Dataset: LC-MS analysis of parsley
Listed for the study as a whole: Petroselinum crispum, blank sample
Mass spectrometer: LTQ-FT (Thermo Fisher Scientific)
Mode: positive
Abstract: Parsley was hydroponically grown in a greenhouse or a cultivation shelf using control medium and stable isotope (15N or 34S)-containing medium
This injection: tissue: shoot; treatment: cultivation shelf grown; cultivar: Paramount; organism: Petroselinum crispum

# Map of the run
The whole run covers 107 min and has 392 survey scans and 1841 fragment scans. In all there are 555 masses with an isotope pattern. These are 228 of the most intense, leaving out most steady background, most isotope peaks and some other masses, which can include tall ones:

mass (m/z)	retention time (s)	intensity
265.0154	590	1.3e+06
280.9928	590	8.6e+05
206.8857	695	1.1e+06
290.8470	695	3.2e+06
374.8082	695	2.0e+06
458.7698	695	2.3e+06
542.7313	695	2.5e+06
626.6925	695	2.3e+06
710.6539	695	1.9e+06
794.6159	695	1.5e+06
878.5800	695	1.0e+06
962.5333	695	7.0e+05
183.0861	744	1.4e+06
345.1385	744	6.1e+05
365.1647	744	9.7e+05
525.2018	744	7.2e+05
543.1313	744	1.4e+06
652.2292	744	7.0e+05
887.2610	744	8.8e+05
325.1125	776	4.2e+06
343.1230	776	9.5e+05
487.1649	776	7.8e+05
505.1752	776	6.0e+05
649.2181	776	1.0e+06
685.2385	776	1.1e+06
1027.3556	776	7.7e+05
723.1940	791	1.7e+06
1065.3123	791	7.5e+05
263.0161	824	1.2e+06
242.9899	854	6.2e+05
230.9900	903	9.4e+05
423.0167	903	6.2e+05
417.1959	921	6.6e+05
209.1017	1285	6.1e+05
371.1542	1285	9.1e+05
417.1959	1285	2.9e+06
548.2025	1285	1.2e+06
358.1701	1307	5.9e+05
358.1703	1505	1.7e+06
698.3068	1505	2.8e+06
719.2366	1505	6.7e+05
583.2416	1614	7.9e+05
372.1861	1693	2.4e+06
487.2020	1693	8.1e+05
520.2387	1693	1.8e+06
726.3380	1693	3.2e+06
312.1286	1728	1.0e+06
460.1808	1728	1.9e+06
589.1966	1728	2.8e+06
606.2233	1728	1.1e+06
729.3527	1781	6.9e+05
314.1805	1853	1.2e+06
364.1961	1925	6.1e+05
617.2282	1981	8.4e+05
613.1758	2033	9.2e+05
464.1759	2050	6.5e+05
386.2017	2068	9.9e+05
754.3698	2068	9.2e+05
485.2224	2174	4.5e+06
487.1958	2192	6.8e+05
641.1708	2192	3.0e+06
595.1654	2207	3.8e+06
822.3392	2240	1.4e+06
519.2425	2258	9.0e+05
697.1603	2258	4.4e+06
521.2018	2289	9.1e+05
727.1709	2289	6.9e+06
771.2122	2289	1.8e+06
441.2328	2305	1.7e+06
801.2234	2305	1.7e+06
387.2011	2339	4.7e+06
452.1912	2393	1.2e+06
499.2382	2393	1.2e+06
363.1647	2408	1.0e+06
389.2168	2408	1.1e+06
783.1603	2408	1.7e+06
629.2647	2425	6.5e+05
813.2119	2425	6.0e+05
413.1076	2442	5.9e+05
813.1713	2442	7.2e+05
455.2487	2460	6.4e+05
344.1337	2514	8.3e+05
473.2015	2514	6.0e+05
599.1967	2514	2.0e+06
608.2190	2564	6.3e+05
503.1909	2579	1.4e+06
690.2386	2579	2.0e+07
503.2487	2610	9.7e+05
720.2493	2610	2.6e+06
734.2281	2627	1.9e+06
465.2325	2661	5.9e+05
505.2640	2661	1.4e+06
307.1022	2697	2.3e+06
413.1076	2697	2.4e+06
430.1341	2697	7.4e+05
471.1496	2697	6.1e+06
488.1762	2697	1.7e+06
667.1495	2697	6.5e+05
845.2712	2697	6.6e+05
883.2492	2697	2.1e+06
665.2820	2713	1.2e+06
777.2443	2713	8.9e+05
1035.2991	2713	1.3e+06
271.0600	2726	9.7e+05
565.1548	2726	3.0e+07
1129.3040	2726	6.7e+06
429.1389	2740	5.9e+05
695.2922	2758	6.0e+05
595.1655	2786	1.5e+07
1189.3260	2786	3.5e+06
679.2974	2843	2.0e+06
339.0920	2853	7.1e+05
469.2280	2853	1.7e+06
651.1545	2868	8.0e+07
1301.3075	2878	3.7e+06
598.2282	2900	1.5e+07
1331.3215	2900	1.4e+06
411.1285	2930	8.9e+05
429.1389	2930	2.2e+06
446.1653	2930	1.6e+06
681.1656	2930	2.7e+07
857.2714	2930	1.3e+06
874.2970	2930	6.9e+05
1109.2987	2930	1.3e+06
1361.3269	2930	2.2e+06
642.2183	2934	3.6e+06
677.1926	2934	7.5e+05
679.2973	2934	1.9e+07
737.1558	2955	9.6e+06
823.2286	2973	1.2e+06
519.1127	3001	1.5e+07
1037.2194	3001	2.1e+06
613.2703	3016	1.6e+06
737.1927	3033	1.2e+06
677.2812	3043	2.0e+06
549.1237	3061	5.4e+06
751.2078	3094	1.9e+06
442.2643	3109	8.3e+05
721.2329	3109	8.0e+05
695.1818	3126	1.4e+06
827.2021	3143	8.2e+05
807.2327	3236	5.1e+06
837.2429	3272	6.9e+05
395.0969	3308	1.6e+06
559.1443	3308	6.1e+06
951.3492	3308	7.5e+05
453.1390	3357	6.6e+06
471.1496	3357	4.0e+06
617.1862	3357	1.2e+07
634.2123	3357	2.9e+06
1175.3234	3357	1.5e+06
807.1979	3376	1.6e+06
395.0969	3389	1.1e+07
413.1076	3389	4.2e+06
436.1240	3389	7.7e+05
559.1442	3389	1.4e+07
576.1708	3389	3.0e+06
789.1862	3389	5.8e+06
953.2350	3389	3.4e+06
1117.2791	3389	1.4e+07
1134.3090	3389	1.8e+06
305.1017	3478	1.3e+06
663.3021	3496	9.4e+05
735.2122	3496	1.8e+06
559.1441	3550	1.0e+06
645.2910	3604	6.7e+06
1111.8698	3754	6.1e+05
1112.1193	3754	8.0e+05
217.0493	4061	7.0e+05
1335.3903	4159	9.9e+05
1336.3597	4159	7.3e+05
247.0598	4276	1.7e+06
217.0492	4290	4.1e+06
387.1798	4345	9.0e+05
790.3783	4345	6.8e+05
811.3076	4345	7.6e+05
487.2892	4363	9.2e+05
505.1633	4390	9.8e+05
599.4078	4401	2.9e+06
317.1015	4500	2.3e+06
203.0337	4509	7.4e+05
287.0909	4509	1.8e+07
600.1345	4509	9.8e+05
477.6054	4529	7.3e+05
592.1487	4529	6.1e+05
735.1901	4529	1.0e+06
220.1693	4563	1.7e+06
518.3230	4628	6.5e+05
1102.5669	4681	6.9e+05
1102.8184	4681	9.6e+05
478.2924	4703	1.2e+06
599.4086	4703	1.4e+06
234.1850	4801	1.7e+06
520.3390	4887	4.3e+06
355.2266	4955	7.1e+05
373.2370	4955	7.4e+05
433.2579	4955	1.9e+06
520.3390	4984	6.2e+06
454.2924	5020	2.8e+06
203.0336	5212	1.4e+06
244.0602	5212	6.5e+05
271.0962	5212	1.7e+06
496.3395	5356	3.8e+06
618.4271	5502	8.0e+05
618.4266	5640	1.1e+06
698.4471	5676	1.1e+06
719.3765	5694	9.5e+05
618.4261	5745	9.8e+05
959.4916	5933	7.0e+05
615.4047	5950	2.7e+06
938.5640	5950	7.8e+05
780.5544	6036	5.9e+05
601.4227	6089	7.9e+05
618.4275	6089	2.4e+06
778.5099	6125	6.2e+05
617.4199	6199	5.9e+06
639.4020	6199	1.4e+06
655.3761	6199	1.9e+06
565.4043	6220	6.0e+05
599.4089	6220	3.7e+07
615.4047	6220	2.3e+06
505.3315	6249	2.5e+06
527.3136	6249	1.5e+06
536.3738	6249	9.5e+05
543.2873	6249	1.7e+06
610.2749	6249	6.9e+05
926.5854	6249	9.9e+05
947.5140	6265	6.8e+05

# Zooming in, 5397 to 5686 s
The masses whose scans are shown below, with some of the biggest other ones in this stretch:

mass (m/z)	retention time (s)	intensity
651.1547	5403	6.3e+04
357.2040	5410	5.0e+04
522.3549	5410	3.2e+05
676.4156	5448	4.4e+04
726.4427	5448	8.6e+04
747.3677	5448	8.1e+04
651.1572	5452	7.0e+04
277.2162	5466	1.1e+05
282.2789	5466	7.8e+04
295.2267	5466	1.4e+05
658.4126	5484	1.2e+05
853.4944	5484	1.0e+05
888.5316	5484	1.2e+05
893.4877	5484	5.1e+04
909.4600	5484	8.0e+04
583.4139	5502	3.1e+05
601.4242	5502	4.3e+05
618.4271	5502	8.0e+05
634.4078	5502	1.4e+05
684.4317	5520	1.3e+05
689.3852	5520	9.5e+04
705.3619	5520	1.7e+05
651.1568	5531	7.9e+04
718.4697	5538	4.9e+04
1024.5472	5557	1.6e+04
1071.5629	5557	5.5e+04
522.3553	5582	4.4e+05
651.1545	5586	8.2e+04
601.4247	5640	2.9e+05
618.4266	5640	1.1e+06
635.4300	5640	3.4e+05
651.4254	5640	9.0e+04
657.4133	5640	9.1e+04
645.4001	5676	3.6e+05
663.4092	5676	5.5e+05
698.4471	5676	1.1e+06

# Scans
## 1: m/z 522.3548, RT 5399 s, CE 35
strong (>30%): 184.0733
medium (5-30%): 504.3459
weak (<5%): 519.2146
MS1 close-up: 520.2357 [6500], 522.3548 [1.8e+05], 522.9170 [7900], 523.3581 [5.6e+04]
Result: The ion is C26H53NO7P+. Estimated probability 0.99.
Peak assignments:
504.3459 C26H51NO6P+ (H2O lost)
184.0733 C5H15NO4P+

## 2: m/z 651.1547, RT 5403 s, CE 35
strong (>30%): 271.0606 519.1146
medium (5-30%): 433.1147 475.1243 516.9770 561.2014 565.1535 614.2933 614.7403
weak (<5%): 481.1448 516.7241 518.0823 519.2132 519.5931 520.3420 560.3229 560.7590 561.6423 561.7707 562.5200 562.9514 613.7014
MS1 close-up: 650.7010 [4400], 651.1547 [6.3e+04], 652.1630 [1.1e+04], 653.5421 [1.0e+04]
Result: Tentative composition C29H31O17+. The call may need more than this one scan. Estimated probability 0.84.
Peak assignments:
565.1535 C26H29O14+ (C3H2O3 lost)
519.1146 C24H23O13+ (C5H8O4 lost)
475.1243 C23H23O11+ (C6H8O6 lost)
433.1147 C21H21O10+
271.0606 C15H11O5+

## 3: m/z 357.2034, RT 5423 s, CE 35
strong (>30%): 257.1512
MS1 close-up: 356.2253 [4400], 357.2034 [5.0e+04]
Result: [M+Na]+ of C20H30O4; best candidate, uncertain: Lapidine, CC=C(C)C(=O)OC1CC(C)=CC(=O)C2(C)CCC(O)(C(C)C)C12. Estimated probability 0.53. Class: Prenol lipids.
Chance of each structure for C20H30O4 [M+Na]+:
Lapidine, CC=C(C)C(=O)OC1CC(C)=CC(=O)C2(C)CCC(O)(C(C)C)C12 (0.53)
not listed (0.47)
Peak assignments:
257.1512 C15H22NaO2+ (C5H8O2 lost)

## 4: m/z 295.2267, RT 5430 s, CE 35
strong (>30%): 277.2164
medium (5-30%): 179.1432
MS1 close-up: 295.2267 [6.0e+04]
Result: The ion is C18H31O3+. Estimated probability 1.00.
Peak assignments:
277.2164 C18H29O2+ (H2O lost)
179.1432 C12H19O+ (C6H12O2 lost)

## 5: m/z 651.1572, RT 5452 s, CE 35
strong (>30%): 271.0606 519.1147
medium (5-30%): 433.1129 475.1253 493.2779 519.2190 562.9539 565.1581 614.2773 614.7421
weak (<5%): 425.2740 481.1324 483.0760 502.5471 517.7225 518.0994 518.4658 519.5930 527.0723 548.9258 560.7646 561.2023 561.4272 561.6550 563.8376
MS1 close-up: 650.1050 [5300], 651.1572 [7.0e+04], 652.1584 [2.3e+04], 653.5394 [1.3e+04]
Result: C29H31O17+; most likely C29H30O17 as [M+H]+. No structure assigned. Estimated probability 0.70.
Peak assignments:
519.1147 C24H23O13+ (C5H8O4 lost)
481.1324 C22H25O12+ (C7H6O5 lost)
475.1253 C23H23O11+ (C6H8O6 lost)
433.1129 C21H21O10+
271.0606 C15H11O5+

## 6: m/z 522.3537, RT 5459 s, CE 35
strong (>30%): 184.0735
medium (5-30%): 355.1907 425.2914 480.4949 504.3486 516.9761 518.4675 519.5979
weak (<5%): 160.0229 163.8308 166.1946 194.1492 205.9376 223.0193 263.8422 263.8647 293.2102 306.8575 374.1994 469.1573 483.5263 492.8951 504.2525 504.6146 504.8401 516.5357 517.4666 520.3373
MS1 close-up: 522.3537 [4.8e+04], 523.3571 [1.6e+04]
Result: Tentative composition C26H53NO7P+. Estimated probability 0.58. Class: Glycerophospholipids.
Peak assignments:
184.0735 C5H15NO4P+

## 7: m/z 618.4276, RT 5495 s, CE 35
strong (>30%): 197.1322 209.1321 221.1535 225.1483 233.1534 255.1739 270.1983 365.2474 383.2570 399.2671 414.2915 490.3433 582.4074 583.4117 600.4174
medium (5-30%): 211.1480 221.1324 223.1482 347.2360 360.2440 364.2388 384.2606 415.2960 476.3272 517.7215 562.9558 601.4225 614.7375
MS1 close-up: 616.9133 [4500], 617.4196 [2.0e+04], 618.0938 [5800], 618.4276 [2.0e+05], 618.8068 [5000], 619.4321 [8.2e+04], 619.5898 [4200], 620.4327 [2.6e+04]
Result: Losses from the precursor: H2O to 600.4174, 2 H2O to 582.4074. Candidate ion formulas, none certain: C38H56N3O4+, score 0.15.

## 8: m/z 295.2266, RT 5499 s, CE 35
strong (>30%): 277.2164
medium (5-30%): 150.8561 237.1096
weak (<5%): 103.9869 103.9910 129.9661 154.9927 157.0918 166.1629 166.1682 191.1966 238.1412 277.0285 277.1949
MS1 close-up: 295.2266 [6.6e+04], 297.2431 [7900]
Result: Tentative composition C18H31O3+. Estimated probability 0.81.
Chance of each structure for C18H30O3 [M+H]+:
OPC-8, CCC=CCC1C(=O)CCC1CCCCCCCC(=O)O (0.14)
not listed (0.86)
Peak assignments:
277.2164 C18H29O2+ (H2O lost)

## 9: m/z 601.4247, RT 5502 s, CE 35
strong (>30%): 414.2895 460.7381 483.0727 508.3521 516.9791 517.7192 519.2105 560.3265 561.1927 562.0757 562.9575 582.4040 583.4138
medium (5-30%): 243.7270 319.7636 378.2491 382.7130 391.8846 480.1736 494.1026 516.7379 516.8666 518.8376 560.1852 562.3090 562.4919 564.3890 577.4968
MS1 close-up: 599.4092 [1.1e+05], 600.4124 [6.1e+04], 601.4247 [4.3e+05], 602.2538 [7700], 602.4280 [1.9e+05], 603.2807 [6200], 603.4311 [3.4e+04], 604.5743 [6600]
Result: Tentative composition C40H57O4+. Much of the strong signal is not assigned to this ion.

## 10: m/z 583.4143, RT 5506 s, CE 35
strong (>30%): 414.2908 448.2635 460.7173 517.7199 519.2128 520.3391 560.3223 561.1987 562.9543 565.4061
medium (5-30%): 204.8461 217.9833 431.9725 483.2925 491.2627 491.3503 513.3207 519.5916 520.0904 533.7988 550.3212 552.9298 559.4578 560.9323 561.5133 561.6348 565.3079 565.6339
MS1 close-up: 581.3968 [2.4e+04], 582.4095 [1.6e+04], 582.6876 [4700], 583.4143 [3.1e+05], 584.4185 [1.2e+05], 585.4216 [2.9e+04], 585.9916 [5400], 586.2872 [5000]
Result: Tentative composition C40H55O3+. This ion alone may not settle the call. Much of the strong signal is not assigned to this ion.

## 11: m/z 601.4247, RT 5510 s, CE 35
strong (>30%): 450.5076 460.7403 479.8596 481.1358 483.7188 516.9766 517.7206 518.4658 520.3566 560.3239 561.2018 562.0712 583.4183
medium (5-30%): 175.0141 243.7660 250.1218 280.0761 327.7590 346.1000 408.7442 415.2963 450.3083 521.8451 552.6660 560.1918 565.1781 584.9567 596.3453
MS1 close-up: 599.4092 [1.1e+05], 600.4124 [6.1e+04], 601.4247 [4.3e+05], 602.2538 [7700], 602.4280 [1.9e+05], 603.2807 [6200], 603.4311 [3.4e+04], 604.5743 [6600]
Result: Tentative composition C40H57O4+. This scan alone may not settle the call. Much of the strong signal is not assigned to this ion.

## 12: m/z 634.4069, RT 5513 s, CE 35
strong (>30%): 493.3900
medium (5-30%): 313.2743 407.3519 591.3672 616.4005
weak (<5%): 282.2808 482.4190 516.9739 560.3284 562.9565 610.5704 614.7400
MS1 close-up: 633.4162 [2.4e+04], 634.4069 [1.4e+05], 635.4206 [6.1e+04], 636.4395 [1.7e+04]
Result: Tentative composition C32H61NO9P+. Estimated probability 0.80. Class: Glycerophospholipids.
Peak assignments:
591.3672 C30H56O9P+ (C2H5N lost)
493.3900 C30H53O5+ (C2H8NO4P lost)
407.3519 C26H47O3+
313.2743 C19H37O3+

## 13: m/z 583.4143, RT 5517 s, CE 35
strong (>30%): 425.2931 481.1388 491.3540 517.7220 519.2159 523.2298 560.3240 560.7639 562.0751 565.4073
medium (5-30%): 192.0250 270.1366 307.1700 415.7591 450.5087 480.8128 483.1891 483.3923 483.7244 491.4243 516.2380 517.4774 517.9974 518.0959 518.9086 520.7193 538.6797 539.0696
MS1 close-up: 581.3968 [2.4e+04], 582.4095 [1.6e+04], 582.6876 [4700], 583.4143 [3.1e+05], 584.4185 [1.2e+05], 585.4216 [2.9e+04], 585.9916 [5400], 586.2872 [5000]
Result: Tentative composition C40H55O3+. This ion alone may not settle the call. Much of the strong signal is not assigned to this ion.

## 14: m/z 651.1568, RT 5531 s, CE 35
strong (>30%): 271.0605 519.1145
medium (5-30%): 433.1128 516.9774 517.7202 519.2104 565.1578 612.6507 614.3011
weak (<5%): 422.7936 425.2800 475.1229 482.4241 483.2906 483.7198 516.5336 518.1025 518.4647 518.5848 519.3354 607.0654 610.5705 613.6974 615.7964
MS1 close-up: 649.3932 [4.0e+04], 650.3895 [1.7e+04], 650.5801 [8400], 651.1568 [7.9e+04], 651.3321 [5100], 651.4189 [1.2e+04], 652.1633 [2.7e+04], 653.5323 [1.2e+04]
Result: Losses from the precursor: C5H8O4 to 519.1145. Candidate ion formulas, none certain: C29H31O17+, score 0.40.

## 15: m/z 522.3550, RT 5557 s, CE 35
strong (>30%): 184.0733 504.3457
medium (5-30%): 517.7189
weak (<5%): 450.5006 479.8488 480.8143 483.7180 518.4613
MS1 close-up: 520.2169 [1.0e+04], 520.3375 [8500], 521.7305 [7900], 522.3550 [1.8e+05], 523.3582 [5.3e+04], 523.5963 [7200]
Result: Tentative composition C26H53NO7P+. The call may need more than this one scan. Estimated probability 0.80.
Peak assignments:
504.3457 C26H51NO6P+ (H2O lost)
184.0733 C5H15NO4P+

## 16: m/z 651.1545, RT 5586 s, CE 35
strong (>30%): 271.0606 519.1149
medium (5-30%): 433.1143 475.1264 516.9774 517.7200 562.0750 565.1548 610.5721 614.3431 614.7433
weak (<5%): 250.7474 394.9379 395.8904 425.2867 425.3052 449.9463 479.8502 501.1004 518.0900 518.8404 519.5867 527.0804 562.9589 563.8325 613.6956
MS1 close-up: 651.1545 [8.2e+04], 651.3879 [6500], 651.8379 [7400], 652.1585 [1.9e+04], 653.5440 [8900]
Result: C29H31O17+; most likely C29H30O17 as [M+H]+. No structure assigned. Estimated probability 0.70.
Peak assignments:
565.1548 C26H29O14+ (C3H2O3 lost)
519.1149 C24H23O13+ (C5H8O4 lost)
433.1143 C21H21O10+
271.0606 C15H11O5+

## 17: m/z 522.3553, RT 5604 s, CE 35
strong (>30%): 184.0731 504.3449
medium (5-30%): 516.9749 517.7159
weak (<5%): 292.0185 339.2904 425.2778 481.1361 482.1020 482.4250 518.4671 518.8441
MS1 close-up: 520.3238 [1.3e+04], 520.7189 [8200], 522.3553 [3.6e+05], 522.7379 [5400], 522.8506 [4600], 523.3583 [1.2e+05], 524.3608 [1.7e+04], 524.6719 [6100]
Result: The ion is C26H53NO7P+. This scan alone may not settle the call. Estimated probability 0.97.
Peak assignments:
504.3449 C26H51NO6P+ (H2O lost)
184.0731 C5H15NO4P+

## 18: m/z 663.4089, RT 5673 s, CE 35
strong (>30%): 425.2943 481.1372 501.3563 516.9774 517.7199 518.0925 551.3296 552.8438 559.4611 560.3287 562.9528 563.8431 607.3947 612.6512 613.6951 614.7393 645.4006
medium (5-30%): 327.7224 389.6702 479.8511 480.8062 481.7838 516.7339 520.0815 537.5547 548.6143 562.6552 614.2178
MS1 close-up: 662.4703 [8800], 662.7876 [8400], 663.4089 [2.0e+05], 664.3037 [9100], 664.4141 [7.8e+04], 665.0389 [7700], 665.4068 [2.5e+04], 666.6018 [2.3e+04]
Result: Losses from the precursor: H2O to 645.4006, C6H10O5 to 501.3563.

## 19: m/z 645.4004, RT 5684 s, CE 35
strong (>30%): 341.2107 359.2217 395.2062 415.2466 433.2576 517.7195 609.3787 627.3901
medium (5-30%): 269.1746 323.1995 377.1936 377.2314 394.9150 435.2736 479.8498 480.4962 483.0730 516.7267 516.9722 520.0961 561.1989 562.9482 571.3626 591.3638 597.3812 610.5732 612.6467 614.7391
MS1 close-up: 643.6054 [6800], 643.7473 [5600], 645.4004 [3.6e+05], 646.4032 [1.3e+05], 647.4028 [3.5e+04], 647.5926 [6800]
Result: Tentative composition C37H57O9+. Estimated probability 0.58.
Peak assignments:
627.3901 C37H55O8+ (H2O lost)
609.3787 C37H53O7+ (2 H2O lost)
597.3812 C36H53O7+ (CH4O2 lost)
571.3626 C34H51O7+ (C3H6O2 lost)
435.2736 C25H39O6+
433.2576 C25H37O6+
415.2466 C25H35O5+
395.2062 C21H31O7+
377.2314 C22H33O5+
359.2217 C22H31O4+
341.2107 C22H29O3+
323.1995 C22H27O2+
269.1746 C15H25O4+

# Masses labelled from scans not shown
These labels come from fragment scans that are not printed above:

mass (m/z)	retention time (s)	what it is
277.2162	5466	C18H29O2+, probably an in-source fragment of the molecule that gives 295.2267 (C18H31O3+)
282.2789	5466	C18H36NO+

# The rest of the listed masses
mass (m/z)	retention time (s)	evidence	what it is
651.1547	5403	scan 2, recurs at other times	tentatively C29H31O17+ (perhaps background, or a peak's tail)
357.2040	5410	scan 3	tentatively Lapidine, C20H30O4 [M+Na]+
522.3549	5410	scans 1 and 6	C26H53NO7P+
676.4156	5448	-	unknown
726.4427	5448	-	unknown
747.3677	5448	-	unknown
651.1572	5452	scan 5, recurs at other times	probably C29H30O17 [M+H]+ (perhaps background, or a peak's tail)
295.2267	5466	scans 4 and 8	C18H31O3+
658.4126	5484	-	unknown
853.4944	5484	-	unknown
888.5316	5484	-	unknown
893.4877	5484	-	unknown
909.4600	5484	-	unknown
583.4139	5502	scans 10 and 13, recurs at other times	tentatively C40H55O3+ (the spectrum may be mixed) (perhaps background, or a peak's tail)
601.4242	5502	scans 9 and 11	tentatively C40H57O4+ (the spectrum may be mixed)
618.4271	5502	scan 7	unknown
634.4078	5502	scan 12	tentatively C32H61NO9P+
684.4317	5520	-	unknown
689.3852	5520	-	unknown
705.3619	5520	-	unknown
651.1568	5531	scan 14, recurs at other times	unknown (perhaps background, or a peak's tail)
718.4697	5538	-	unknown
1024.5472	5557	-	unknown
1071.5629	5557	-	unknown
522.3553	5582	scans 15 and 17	tentatively C26H53NO7P+
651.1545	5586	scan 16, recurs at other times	probably C29H30O17 [M+H]+ (perhaps background, or a peak's tail)
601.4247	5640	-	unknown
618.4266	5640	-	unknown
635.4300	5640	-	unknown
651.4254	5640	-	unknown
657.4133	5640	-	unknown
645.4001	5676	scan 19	tentatively C37H57O9+
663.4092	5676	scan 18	unknown
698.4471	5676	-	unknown